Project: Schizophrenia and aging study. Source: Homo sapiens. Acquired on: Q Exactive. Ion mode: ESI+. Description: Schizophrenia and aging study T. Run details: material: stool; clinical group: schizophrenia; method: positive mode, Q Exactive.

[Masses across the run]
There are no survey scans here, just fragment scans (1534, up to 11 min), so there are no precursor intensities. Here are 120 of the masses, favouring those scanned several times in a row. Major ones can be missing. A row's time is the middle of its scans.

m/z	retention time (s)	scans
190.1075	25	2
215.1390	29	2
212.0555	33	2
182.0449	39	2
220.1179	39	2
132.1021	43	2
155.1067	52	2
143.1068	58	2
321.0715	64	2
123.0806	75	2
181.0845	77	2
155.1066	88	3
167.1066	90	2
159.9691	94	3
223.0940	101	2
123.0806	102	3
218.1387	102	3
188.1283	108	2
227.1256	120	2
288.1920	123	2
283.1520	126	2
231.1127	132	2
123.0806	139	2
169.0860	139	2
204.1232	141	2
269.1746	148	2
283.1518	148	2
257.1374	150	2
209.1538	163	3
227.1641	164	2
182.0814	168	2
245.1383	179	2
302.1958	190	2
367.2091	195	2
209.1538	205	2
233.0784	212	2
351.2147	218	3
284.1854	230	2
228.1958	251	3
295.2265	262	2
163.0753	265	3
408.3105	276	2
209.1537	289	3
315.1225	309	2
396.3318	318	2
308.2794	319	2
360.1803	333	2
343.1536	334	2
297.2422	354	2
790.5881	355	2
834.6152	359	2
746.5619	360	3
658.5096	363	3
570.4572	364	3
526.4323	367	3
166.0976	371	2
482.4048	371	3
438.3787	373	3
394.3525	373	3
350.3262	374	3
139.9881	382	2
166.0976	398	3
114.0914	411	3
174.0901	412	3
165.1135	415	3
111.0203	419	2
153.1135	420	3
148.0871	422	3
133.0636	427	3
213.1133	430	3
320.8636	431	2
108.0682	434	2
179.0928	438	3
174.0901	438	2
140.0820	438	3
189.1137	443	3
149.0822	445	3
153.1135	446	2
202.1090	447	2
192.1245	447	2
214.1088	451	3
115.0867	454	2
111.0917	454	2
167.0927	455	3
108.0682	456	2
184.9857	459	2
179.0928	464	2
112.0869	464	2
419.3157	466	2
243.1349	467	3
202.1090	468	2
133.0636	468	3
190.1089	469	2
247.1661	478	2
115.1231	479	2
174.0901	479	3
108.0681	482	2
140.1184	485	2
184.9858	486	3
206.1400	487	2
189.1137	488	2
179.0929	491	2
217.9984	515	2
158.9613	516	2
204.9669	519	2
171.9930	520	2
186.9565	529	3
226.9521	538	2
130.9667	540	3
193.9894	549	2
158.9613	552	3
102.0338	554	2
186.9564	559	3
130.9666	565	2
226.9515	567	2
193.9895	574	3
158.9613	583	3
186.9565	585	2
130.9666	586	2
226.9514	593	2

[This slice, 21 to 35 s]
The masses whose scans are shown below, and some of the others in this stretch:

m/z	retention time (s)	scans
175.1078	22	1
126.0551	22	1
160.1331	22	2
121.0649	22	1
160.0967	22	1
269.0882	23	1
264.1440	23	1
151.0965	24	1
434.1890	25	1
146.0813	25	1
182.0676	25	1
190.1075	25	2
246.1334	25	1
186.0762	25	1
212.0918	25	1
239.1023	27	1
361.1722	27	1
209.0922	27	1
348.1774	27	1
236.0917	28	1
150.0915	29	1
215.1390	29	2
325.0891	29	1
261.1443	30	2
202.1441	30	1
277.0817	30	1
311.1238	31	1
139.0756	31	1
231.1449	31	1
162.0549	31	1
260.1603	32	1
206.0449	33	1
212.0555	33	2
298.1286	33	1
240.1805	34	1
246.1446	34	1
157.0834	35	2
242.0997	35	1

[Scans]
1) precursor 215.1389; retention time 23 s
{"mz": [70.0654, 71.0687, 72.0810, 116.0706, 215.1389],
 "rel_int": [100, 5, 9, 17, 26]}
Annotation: Likely formula C10H18N2O3 ([M+H]+, ion C10H19N2O3+). Likely class: Carboxylic acids and derivatives.
Structure candidates for C10H18N2O3 [M+H]+, most likely first: 0.16 H-Pro-Val-OH, CC(C)C(NC(=O)C1CCCN1)C(=O)O | 0.84 other
Peak assignments: 70.0654 C4H8N+ | 72.0810 C4H10N+ | 116.0706 C5H10NO2+ loss of C5H9NO | 215.1389 C10H19N2O3+ precursor

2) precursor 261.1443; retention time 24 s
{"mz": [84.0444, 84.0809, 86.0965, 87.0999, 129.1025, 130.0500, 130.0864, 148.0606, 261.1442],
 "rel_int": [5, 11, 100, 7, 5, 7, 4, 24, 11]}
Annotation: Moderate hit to Leu-Glu, CC(C)CC(N)C(=O)NC(CCC(=O)O)C(=O)O; C11H20N2O5 as [M+H]+. The formula is firmer than the structure. Class: Organic acids and derivatives / Carboxylic acids and derivatives.
Peak assignments: 84.0444 C4H6NO+ | 84.0809 C5H10N+ | 86.0965 C5H12N+ | 129.1025 C6H13N2O+ | 130.0500 C5H8NO3+ | 130.0864 C6H12NO2+ | 148.0606 C5H10NO4+ | 261.1442 C11H21N2O5+ precursor

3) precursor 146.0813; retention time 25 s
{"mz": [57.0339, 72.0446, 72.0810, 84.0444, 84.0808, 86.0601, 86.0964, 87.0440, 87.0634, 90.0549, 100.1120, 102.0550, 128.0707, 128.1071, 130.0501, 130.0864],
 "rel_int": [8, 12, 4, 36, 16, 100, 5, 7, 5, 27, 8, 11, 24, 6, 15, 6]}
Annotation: Level 3: related to the [M+H]+ ion of N-acetyl-dl-glutamic acid, CC(=O)NC(CCC(=O)O)C(=O)O, with -CO2 (-43.9898 Da). That gives C6H11NO3 ([M+H]+). The scaffold is a hypothesis.
Peak assignments: 57.0339 C3H5O+ loss of C3H7NO2 | 72.0446 C3H6NO+ loss of C3H6O2 | 72.0810 C4H10N+ loss of C2H2O3 | 84.0444 C4H6NO+ loss of C2H6O2 | 84.0808 C5H10N+ loss of CH2O3 | 86.0601 C4H8NO+ loss of C2H4O2 | 90.0549 C3H8NO2+ loss of C3H4O | 102.0550 C4H8NO2+ loss of C2H4O | 128.0707 C6H10NO2+ loss of H2O | 130.0501 C5H8NO3+ loss of CH4

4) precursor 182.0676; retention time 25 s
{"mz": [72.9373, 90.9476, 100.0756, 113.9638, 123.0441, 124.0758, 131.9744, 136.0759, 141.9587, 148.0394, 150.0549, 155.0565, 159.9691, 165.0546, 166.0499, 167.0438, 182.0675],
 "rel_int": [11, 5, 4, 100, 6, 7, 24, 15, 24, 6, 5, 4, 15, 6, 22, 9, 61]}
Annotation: Best ion formula, uncertain: C6H8N5O2+. This spectrum alone may not be enough to confirm it. Some main peaks are unassigned, so the spectrum may be mixed.

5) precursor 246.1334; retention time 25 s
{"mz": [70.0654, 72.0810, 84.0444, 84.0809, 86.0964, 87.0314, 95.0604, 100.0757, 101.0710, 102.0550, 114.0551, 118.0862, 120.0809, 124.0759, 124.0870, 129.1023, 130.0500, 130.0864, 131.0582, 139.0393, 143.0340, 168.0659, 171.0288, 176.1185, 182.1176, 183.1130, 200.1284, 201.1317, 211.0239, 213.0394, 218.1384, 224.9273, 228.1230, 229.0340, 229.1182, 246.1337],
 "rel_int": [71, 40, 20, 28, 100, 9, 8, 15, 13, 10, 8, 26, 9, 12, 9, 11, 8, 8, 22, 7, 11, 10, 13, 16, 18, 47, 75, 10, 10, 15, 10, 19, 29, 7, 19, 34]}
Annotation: Ion formula C11H20NO5+; adduct and structure open. Likely class: Carboxylic acids and derivatives.
Peak assignments: 70.0654 C4H8N+ | 72.0810 C4H10N+ | 84.0444 C4H6NO+ | 84.0809 C5H10N+ | 86.0964 C5H12N+ | 100.0757 C5H10NO+ | 102.0550 C4H8NO2+ | 114.0551 C5H8NO2+ | 118.0862 C5H12NO2+ | 120.0809 C8H10N+ | 124.0759 C7H10NO+ | 130.0500 C5H8NO3+ | 130.0864 C6H12NO2+ | 143.0340 C6H7O4+ | 168.0659 C8H10NO3+ | 182.1176 C10H16NO2+ loss of CH2O2 + H2O | 200.1284 C10H18NO3+ loss of CH2O2 | 218.1384 C10H20NO4+ loss of CO | 228.1230 C11H18NO4+ loss of H2O | 246.1337 C11H20NO5+ precursor

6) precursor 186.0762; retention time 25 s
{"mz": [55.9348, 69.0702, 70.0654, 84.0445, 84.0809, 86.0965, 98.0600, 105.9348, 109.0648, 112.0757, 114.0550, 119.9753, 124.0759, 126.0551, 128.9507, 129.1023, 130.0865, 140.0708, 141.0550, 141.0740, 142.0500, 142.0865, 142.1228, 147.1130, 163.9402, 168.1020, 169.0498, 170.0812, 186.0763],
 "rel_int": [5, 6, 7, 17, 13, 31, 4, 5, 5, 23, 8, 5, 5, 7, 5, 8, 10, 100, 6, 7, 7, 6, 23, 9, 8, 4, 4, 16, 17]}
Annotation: Ion formula C8H12NO4+; adduct and structure open.
Structure candidates for C8H11NO4 [M+H]+, most likely first: 0.23 1-(2-oxopropanoyl)pyrrolidine-2-carboxylic acid, CC(=O)C(=O)N1CCCC1C(=O)O | 0.77 other
Peak assignments: 69.0702 C5H9+ | 70.0654 C4H8N+ | 84.0445 C4H6NO+ | 84.0809 C5H10N+ | 86.0965 C5H12N+ loss of C3O4 | 98.0600 C5H8NO+ loss of C3H4O3 | 109.0648 C7H9O+ loss of CH3NO3 | 112.0757 C6H10NO+ loss of C2H2O3 | 114.0550 C5H8NO2+ loss of C3H4O2 | 124.0759 C7H10NO+ loss of CH2O3 | 126.0551 C6H8NO2+ loss of C2H4O2 | 130.0865 C6H12NO2+ loss of C2O2 | 140.0708 C7H10NO2+ loss of CH2O2 | 141.0550 C7H9O3+ loss of CH3NO | 142.0500 C6H8NO3+ loss of C2H4O | 142.0865 C7H12NO2+ loss of CO2 | 169.0498 C8H9O4+ loss of NH3 | 186.0763 C8H12NO4+ precursor

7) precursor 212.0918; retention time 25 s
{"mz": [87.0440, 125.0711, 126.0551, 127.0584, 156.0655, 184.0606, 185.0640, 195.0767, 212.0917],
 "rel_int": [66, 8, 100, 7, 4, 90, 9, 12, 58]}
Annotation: Ion formula C10H14NO4+; adduct and structure open.
Peak assignments: 87.0440 C4H7O2+ | 126.0551 C6H8NO2+ loss of C4H6O2 | 156.0655 C7H10NO3+ loss of C3H4O | 184.0606 C8H10NO4+ loss of C2H4 | 212.0917 C10H14NO4+ precursor

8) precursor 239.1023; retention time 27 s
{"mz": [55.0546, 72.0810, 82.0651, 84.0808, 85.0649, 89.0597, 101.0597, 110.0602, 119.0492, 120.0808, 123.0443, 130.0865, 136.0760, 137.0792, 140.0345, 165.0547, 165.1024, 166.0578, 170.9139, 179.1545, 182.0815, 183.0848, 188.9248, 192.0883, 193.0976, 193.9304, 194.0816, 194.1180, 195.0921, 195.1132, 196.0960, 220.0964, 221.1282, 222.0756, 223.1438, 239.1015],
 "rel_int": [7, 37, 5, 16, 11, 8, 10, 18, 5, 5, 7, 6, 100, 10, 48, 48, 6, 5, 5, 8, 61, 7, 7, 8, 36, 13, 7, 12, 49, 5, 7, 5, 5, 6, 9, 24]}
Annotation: Tentatively Gly-Tyr, NCC(=O)NC(Cc1ccc(O)cc1)C(=O)O or a related isomer (C11H14N2O4, [M+H]+). Likely class: Carboxylic acids and derivatives.
Peak assignments: 55.0546 C4H7+ | 72.0810 C4H10N+ | 82.0651 C5H8N+ | 84.0808 C5H10N+ | 85.0649 C5H9O+ | 89.0597 C4H9O2+ | 101.0597 C5H9O2+ | 110.0602 C6H8NO+ | 119.0492 C8H7O+ | 120.0808 C8H10N+ | 123.0443 C7H7O2+ | 130.0865 C6H12NO2+ | 136.0760 C8H10NO+ | 140.0345 C6H6NO3+ loss of C5H9NO | 165.0547 C9H9O3+ loss of C2H6N2O | 165.1024 C9H13N2O+ loss of C2H2O3 | 182.0815 C9H12NO3+ loss of C2H3NO | 193.0976 C10H13N2O2+ loss of CH2O2 | 194.0816 C10H12NO3+ loss of CH3NO | 195.1132 C10H15N2O2+ loss of CO2 | 222.0756 C11H12NO4+ loss of NH3 | 239.1015 C11H15N2O4+ precursor

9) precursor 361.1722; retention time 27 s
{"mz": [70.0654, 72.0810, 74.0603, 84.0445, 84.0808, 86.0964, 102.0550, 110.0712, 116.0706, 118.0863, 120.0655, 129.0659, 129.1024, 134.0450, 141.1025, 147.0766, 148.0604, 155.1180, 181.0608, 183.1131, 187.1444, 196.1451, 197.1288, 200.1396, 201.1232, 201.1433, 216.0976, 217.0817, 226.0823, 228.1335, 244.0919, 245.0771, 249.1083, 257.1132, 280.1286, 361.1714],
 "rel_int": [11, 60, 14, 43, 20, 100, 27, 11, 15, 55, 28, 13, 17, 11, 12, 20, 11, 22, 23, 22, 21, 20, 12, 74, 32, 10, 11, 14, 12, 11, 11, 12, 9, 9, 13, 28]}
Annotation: Likely formula C14H24N4O7 ([M+H]+, ion C14H25N4O7+).
Structure candidates for C14H24N4O7 [M+H]+, most likely first: 0.09 Glu-Val-Asn, CC(C)C(NC(=O)C(N)CCC(=O)O)C(=O)NC(CC(N)=O)C(=O)O | 0.03 Glu-Asn-Val, CC(C)C(NC(=O)C(CC(N)=O)NC(=O)C(N)CCC(=O)O)C(=O)O | 0.88 other
Peak assignments: 70.0654 C4H8N+ | 72.0810 C4H10N+ | 74.0603 C3H8NO+ | 84.0445 C4H6NO+ | 84.0808 C5H10N+ | 86.0964 C5H12N+ | 102.0550 C4H8NO2+ | 110.0712 C5H8N3+ | 116.0706 C5H10NO2+ | 118.0863 C5H12NO2+ | 120.0655 C4H10NO3+ | 129.0659 C5H9N2O2+ | 129.1024 C6H13N2O+ | 134.0450 C4H8NO4+ | 141.1025 C7H13N2O+ | 147.0766 C5H11N2O3+ | 148.0604 C5H10NO4+ | 155.1180 C8H15N2O+ | 181.0608 C8H9N2O3+ | 183.1131 C9H15N2O2+ | 187.1444 C9H19N2O2+ | 196.1451 C10H18N3O+ | 197.1288 C10H17N2O2+ | 200.1396 C9H18N3O2+ | 201.1232 C9H17N2O3+ | 216.0976 C8H14N3O4+ | 217.0817 C8H13N2O5+ | 226.0823 C9H12N3O4+ | 228.1335 C10H18N3O3+ | 245.0771 C9H13N2O6+ | 249.1083 C9H17N2O6+ | 257.1132 C11H17N2O5+ | 280.1286 C13H18N3O4+ | 361.1714 C14H25N4O7+ precursor

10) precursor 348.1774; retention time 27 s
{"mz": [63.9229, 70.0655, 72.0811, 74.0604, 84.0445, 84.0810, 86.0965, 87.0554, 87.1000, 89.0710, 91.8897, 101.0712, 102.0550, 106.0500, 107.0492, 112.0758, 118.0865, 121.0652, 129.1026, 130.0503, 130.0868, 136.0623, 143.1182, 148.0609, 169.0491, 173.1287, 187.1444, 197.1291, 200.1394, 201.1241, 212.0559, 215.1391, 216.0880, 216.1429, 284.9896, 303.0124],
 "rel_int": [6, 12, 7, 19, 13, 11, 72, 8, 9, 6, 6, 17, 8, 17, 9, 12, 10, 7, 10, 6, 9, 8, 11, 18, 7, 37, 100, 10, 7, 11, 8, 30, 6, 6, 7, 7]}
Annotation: Likely formula C14H25N3O7 ([M+H]+, ion C14H26N3O7+). Likely class: Polypeptides.
Structure candidates for C14H25N3O7 [M+H]+, most likely first: 0.10 Ile-Thr-Asp, CCC(C)C(N)C(=O)NC(C(=O)NC(CC(=O)O)C(=O)O)C(C)O | 0.07 Leu-Thr-Asp, CC(C)CC(N)C(=O)NC(C(=O)NC(CC(=O)O)C(=O)O)C(C)O | 0.83 other
Peak assignments: 70.0655 C4H8N+ | 72.0811 C4H10N+ | 74.0604 C3H8NO+ | 84.0445 C4H6NO+ | 84.0810 C5H10N+ | 86.0965 C5H12N+ | 87.0554 C3H7N2O+ | 89.0710 C3H9N2O+ | 101.0712 C4H9N2O+ | 102.0550 C4H8NO2+ | 106.0500 C3H8NO3+ | 107.0492 C7H7O+ | 112.0758 C6H10NO+ | 118.0865 C5H12NO2+ | 121.0652 C8H9O+ | 129.1026 C6H13N2O+ | 130.0503 C5H8NO3+ | 130.0868 C6H12NO2+ | 143.1182 C7H15N2O+ | 148.0609 C5H10NO4+ | 169.0491 C8H9O4+ | 173.1287 C8H17N2O2+ | 187.1444 C9H19N2O2+ | 197.1291 C10H17N2O2+ | 200.1394 C9H18N3O2+ | 201.1241 C9H17N2O3+ | 215.1391 C10H19N2O3+

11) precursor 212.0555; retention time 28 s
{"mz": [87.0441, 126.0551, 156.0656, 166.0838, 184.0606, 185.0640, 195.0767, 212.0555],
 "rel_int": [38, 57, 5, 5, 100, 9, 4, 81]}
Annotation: Best ion formula, uncertain: C9H10NO5+.
Peak assignments: 87.0441 C4H7O2+ | 126.0551 C6H8NO2+ loss of C3H2O3 | 156.0656 C7H10NO3+ loss of C2O2 | 184.0606 C8H10NO4+ loss of CO | 212.0555 C9H10NO5+ precursor

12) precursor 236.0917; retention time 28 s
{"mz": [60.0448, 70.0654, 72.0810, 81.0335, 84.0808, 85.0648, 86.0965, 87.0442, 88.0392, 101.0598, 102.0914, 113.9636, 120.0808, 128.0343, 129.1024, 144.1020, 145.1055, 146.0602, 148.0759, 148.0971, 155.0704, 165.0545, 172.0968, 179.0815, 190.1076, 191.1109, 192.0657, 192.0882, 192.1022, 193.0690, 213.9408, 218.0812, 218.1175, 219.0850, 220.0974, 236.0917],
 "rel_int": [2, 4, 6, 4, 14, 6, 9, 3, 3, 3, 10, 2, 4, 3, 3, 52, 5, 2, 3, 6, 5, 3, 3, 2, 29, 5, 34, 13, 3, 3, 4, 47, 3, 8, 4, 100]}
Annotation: Best ion formula, uncertain: C12H14NO4+.

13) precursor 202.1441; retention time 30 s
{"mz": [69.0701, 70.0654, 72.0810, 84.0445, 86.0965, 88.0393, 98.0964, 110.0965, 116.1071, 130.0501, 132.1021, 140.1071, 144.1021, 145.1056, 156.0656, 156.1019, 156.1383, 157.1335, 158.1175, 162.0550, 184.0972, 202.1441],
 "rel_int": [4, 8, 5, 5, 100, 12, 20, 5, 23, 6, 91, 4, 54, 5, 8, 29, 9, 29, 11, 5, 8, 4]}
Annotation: Likely formula C10H19NO3 ([M+H]+, ion C10H20NO3+). Likely class: Carboxylic acids and derivatives.
Structure candidates for C10H19NO3 [M+H]+, most likely first: 0.11 3-methyl-2-(2-methylpropanoylamino)pentanoic acid, CCC(C)C(NC(=O)C(C)C)C(=O)O | 0.09 CC(=O)CCNC(CC(C)C)C(=O)O (in silico) | 0.08 C4:0 N-Acyl Leucine, CCCC(=O)NC(CC(C)C)C(=O)O | 0.04 N-butyryl-isoleucine, CCCC(=O)NC(C(=O)O)C(C)CC | 0.68 other
Peak assignments: 69.0701 C5H9+ | 70.0654 C4H8N+ | 72.0810 C4H10N+ | 84.0445 C4H6NO+ | 86.0965 C5H12N+ | 88.0393 C3H6NO2+ | 98.0964 C6H12N+ | 110.0965 C7H12N+ loss of C3H8O3 | 116.1071 C6H14NO+ loss of C4H6O2 | 130.0501 C5H8NO3+ loss of C5H12 | 132.1021 C6H14NO2+ loss of C4H6O | 140.1071 C8H14NO+ loss of C2H6O2 | 144.1021 C7H14NO2+ loss of C3H6O | 156.1019 C8H14NO2+ loss of C2H6O | 156.1383 C9H18NO+ loss of CH2O2 | 158.1175 C8H16NO2+ loss of C2H4O | 202.1441 C10H20NO3+ precursor

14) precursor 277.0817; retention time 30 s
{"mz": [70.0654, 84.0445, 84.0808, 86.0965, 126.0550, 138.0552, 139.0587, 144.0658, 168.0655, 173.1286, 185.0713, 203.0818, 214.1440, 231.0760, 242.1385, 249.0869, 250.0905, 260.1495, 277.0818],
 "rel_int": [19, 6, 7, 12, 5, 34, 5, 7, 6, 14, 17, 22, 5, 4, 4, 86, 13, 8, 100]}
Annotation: Likely formula C13H12N2O5 ([M+H]+, ion C13H13N2O5+).
Peak assignments: 70.0654 C4H8N+ | 84.0445 C4H6NO+ | 126.0550 C6H8NO2+ | 138.0552 C7H8NO2+ | 168.0655 C8H10NO3+ | 185.0713 C11H9N2O+ loss of C2H4O4 | 203.0818 C11H11N2O2+ loss of C2H2O3 | 231.0760 C12H11N2O3+ loss of CH2O2 | 249.0869 C12H13N2O4+ loss of CO | 277.0818 C13H13N2O5+ precursor

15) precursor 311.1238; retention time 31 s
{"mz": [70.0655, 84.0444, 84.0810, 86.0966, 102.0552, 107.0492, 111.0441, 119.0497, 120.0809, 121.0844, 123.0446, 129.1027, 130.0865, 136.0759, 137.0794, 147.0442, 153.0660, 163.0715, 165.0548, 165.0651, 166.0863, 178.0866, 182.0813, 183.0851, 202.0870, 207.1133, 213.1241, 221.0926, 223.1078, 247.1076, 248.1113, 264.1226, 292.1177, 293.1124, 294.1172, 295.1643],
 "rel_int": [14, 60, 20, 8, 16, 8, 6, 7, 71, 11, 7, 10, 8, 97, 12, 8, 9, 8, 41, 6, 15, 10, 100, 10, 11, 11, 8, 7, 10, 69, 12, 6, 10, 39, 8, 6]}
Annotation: Level 3: C14H18N2O6 | [M+H]+ | alpha-Glutamyl-Tyrosine or isomer | c1cc(CC(NC(=O)C(N)CCC(=O)O)C(=O)O)ccc1O. Compound class: Organic acids and derivatives / Carboxylic acids and derivatives.
Peak assignments: 84.0444 C4H6NO+ | 84.0810 C5H10N+ | 86.0966 C5H12N+ | 102.0552 C4H8NO2+ | 107.0492 C7H7O+ | 119.0497 C8H7O+ | 120.0809 C8H10N+ | 123.0446 C7H7O2+ | 129.1027 C6H13N2O+ | 136.0759 C8H10NO+ | 147.0442 C9H7O2+ | 153.0660 C7H9N2O2+ | 165.0548 C9H9O3+ | 166.0863 C9H12NO2+ | 182.0813 C9H12NO3+ | 202.0870 C12H12NO2+ | 213.1241 C10H17N2O3+ loss of C4H2O3 | 247.1076 C13H15N2O3+ loss of CH2O2 + H2O

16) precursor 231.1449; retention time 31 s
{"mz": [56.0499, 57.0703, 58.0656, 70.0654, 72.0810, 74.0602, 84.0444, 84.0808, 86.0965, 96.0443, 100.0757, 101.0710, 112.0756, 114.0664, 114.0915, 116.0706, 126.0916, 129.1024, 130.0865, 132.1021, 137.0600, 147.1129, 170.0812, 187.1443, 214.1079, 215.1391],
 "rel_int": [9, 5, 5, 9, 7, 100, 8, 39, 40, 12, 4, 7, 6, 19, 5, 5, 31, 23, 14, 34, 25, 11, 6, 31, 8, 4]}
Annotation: Likely formula C9H18N4O3 ([M+H]+, ion C9H19N4O3+). Likely class: Carboxylic acids and derivatives.
Structure candidates for C9H18N4O3 [M+H]+, most likely first: 0.21 CC(C)C(NC(=O)CN(C)C(=N)N)C(=O)O | 0.06 CC(NC(=N)N)C(=O)NC(C(=O)O)C(C)C (in silico) | 0.73 other
Peak assignments: 56.0499 C3H6N+ | 57.0703 C4H9+ | 58.0656 C3H8N+ | 70.0654 C4H8N+ | 72.0810 C4H10N+ | 74.0602 C3H8NO+ | 84.0444 C4H6NO+ | 84.0808 C5H10N+ | 86.0965 C5H12N+ | 96.0443 C5H6NO+ | 100.0757 C5H10NO+ | 101.0710 C4H9N2O+ | 112.0756 C6H10NO+ | 114.0664 C4H8N3O+ | 114.0915 C6H12NO+ | 126.0916 C7H12NO+ | 129.1024 C6H13N2O+ | 130.0865 C6H12NO2+ | 132.1021 C6H14NO2+ loss of C3H5N3O | 147.1129 C6H15N2O2+ loss of C3H4N2O | 170.0812 C8H12NO3+ loss of CH7N3

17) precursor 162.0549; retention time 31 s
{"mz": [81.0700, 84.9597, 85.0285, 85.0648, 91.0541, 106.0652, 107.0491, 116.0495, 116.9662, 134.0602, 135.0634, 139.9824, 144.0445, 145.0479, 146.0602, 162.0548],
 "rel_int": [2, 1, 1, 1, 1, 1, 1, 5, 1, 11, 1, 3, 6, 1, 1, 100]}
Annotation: Ion formula C9H8NO2+; adduct and structure open.
Peak assignments: 85.0285 C4H5O2+ loss of C5H3N | 91.0541 C7H7+ loss of C2HNO2 | 106.0652 C7H8N+ loss of C2O2 | 107.0491 C7H7O+ loss of C2HNO | 116.0495 C8H6N+ loss of CH2O2 | 134.0602 C8H8NO+ loss of CO | 144.0445 C9H6NO+ loss of H2O | 162.0548 C9H8NO2+ precursor

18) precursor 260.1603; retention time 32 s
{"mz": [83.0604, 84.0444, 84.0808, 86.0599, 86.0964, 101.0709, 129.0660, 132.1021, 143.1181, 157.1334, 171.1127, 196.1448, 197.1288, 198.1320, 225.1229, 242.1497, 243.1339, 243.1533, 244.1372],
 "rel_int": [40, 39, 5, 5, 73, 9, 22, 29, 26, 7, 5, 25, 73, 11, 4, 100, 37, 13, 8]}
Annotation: Likely formula C11H21N3O4 ([M+H]+, ion C11H22N3O4+). Likely class: Carboxylic acids and derivatives.
Structure candidates for C11H21N3O4 [M+H]+, most likely first: 0.10 Gln-Ile, CCC(C)C(NC(=O)C(N)CCC(N)=O)C(=O)O | 0.06 Gln-Leu, CC(C)CC(NC(=O)C(N)CCC(N)=O)C(=O)O | 0.84 other
Peak assignments: 83.0604 C4H7N2+ | 84.0444 C4H6NO+ | 84.0808 C5H10N+ | 86.0599 C4H8NO+ | 86.0964 C5H12N+ | 101.0709 C4H9N2O+ | 129.0660 C5H9N2O2+ | 132.1021 C6H14NO2+ | 143.1181 C7H15N2O+ | 157.1334 C8H17N2O+ | 171.1127 C8H15N2O2+ loss of C3H7NO2 | 196.1448 C10H18N3O+ loss of CH2O2 + H2O | 197.1288 C10H17N2O2+ loss of CH5NO2 | 225.1229 C11H17N2O3+ loss of H2O + NH3 | 242.1497 C11H20N3O3+ loss of H2O | 243.1339 C11H19N2O4+ loss of NH3

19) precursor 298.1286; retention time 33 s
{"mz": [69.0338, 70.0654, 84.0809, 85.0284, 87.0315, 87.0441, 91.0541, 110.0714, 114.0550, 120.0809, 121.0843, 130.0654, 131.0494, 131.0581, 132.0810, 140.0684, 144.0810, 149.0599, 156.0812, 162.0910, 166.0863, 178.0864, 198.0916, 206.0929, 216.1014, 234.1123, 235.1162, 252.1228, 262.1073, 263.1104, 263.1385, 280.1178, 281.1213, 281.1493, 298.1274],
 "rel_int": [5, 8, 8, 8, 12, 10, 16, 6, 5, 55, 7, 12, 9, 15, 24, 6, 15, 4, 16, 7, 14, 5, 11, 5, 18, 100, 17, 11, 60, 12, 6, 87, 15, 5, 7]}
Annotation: Likely formula C14H19NO6 ([M+H]+, ion C14H20NO6+). Likely class: Carboxylic acids and derivatives.
Structure candidates for C14H19NO6 [M+H]+, most likely first: 0.24 O=C(O)C(Cc1ccccc1)NCC1(O)OCC(O)C1O | 0.19 O=C(O)C(Cc1ccccc1)NCC(=O)C(O)C(O)CO | 0.57 other
Peak assignments: 69.0338 C4H5O+ | 70.0654 C4H8N+ | 84.0809 C5H10N+ | 85.0284 C4H5O2+ | 87.0441 C4H7O2+ | 91.0541 C7H7+ | 114.0550 C5H8NO2+ | 120.0809 C8H10N+ | 130.0654 C9H8N+ | 131.0494 C9H7O+ | 132.0810 C9H10N+ | 144.0810 C10H10N+ | 149.0599 C9H9O2+ | 156.0812 C11H10N+ | 162.0910 C10H12NO+ | 166.0863 C9H12NO2+ | 178.0864 C10H12NO2+ | 198.0916 C13H12NO+ | 216.1014 C13H14NO2+ | 234.1123 C13H16NO3+ loss of CH2O2 + H2O | 252.1228 C13H18NO4+ loss of CH2O2 | 262.1073 C14H16NO4+ loss of 2 H2O | 280.1178 C14H18NO5+ loss of H2O | 298.1274 C14H20NO6+ precursor

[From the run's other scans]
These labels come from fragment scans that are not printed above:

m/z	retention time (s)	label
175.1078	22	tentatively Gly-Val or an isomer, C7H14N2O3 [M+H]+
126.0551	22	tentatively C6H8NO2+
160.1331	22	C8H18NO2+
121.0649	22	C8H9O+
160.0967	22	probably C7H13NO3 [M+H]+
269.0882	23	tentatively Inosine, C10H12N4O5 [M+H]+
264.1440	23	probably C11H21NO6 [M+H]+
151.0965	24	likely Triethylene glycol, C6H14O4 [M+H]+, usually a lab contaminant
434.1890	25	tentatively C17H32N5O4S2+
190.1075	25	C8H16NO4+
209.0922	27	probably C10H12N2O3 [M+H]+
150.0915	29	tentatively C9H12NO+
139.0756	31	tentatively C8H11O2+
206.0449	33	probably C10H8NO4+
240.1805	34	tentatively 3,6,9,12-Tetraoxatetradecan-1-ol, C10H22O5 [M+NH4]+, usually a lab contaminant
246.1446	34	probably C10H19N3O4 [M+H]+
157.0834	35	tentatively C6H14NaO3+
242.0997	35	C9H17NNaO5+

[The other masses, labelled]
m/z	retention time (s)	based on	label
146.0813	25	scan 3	probably C6H11NO3 [M+H]+
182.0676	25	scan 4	tentatively C6H8N5O2+ (the spectrum may be mixed)
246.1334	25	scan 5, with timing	probably [M+H-H2O]+ of the molecule that gives 264.1440 (C11H21NO6)
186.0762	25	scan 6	C8H12NO4+
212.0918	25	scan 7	C10H14NO4+
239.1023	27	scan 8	tentatively Gly-Tyr or an isomer, C11H14N2O4 [M+H]+
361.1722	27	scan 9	probably C14H24N4O7 [M+H]+
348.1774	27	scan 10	probably C14H25N3O7 [M+H]+
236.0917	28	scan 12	tentatively C12H14NO4+
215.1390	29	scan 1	probably C10H18N2O3 [M+H]+
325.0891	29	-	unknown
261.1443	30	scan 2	tentatively Leu-Glu or an isomer, C11H20N2O5 [M+H]+
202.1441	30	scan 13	probably C10H19NO3 [M+H]+
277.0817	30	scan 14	probably C13H12N2O5 [M+H]+
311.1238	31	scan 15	tentatively alpha-Glutamyl-Tyrosine or an isomer, C14H18N2O6 [M+H]+
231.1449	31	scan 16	probably C9H18N4O3 [M+H]+
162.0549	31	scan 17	C9H8NO2+
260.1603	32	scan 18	probably C11H21N3O4 [M+H]+
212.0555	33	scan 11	tentatively C9H10NO5+
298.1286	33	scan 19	probably C14H19NO6 [M+H]+

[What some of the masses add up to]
- At 23 s, 2 masses probably come from one molecule, C11H21NO6: 264.1440 [M+H]+ and 246.1334 [M+H-H2O]+.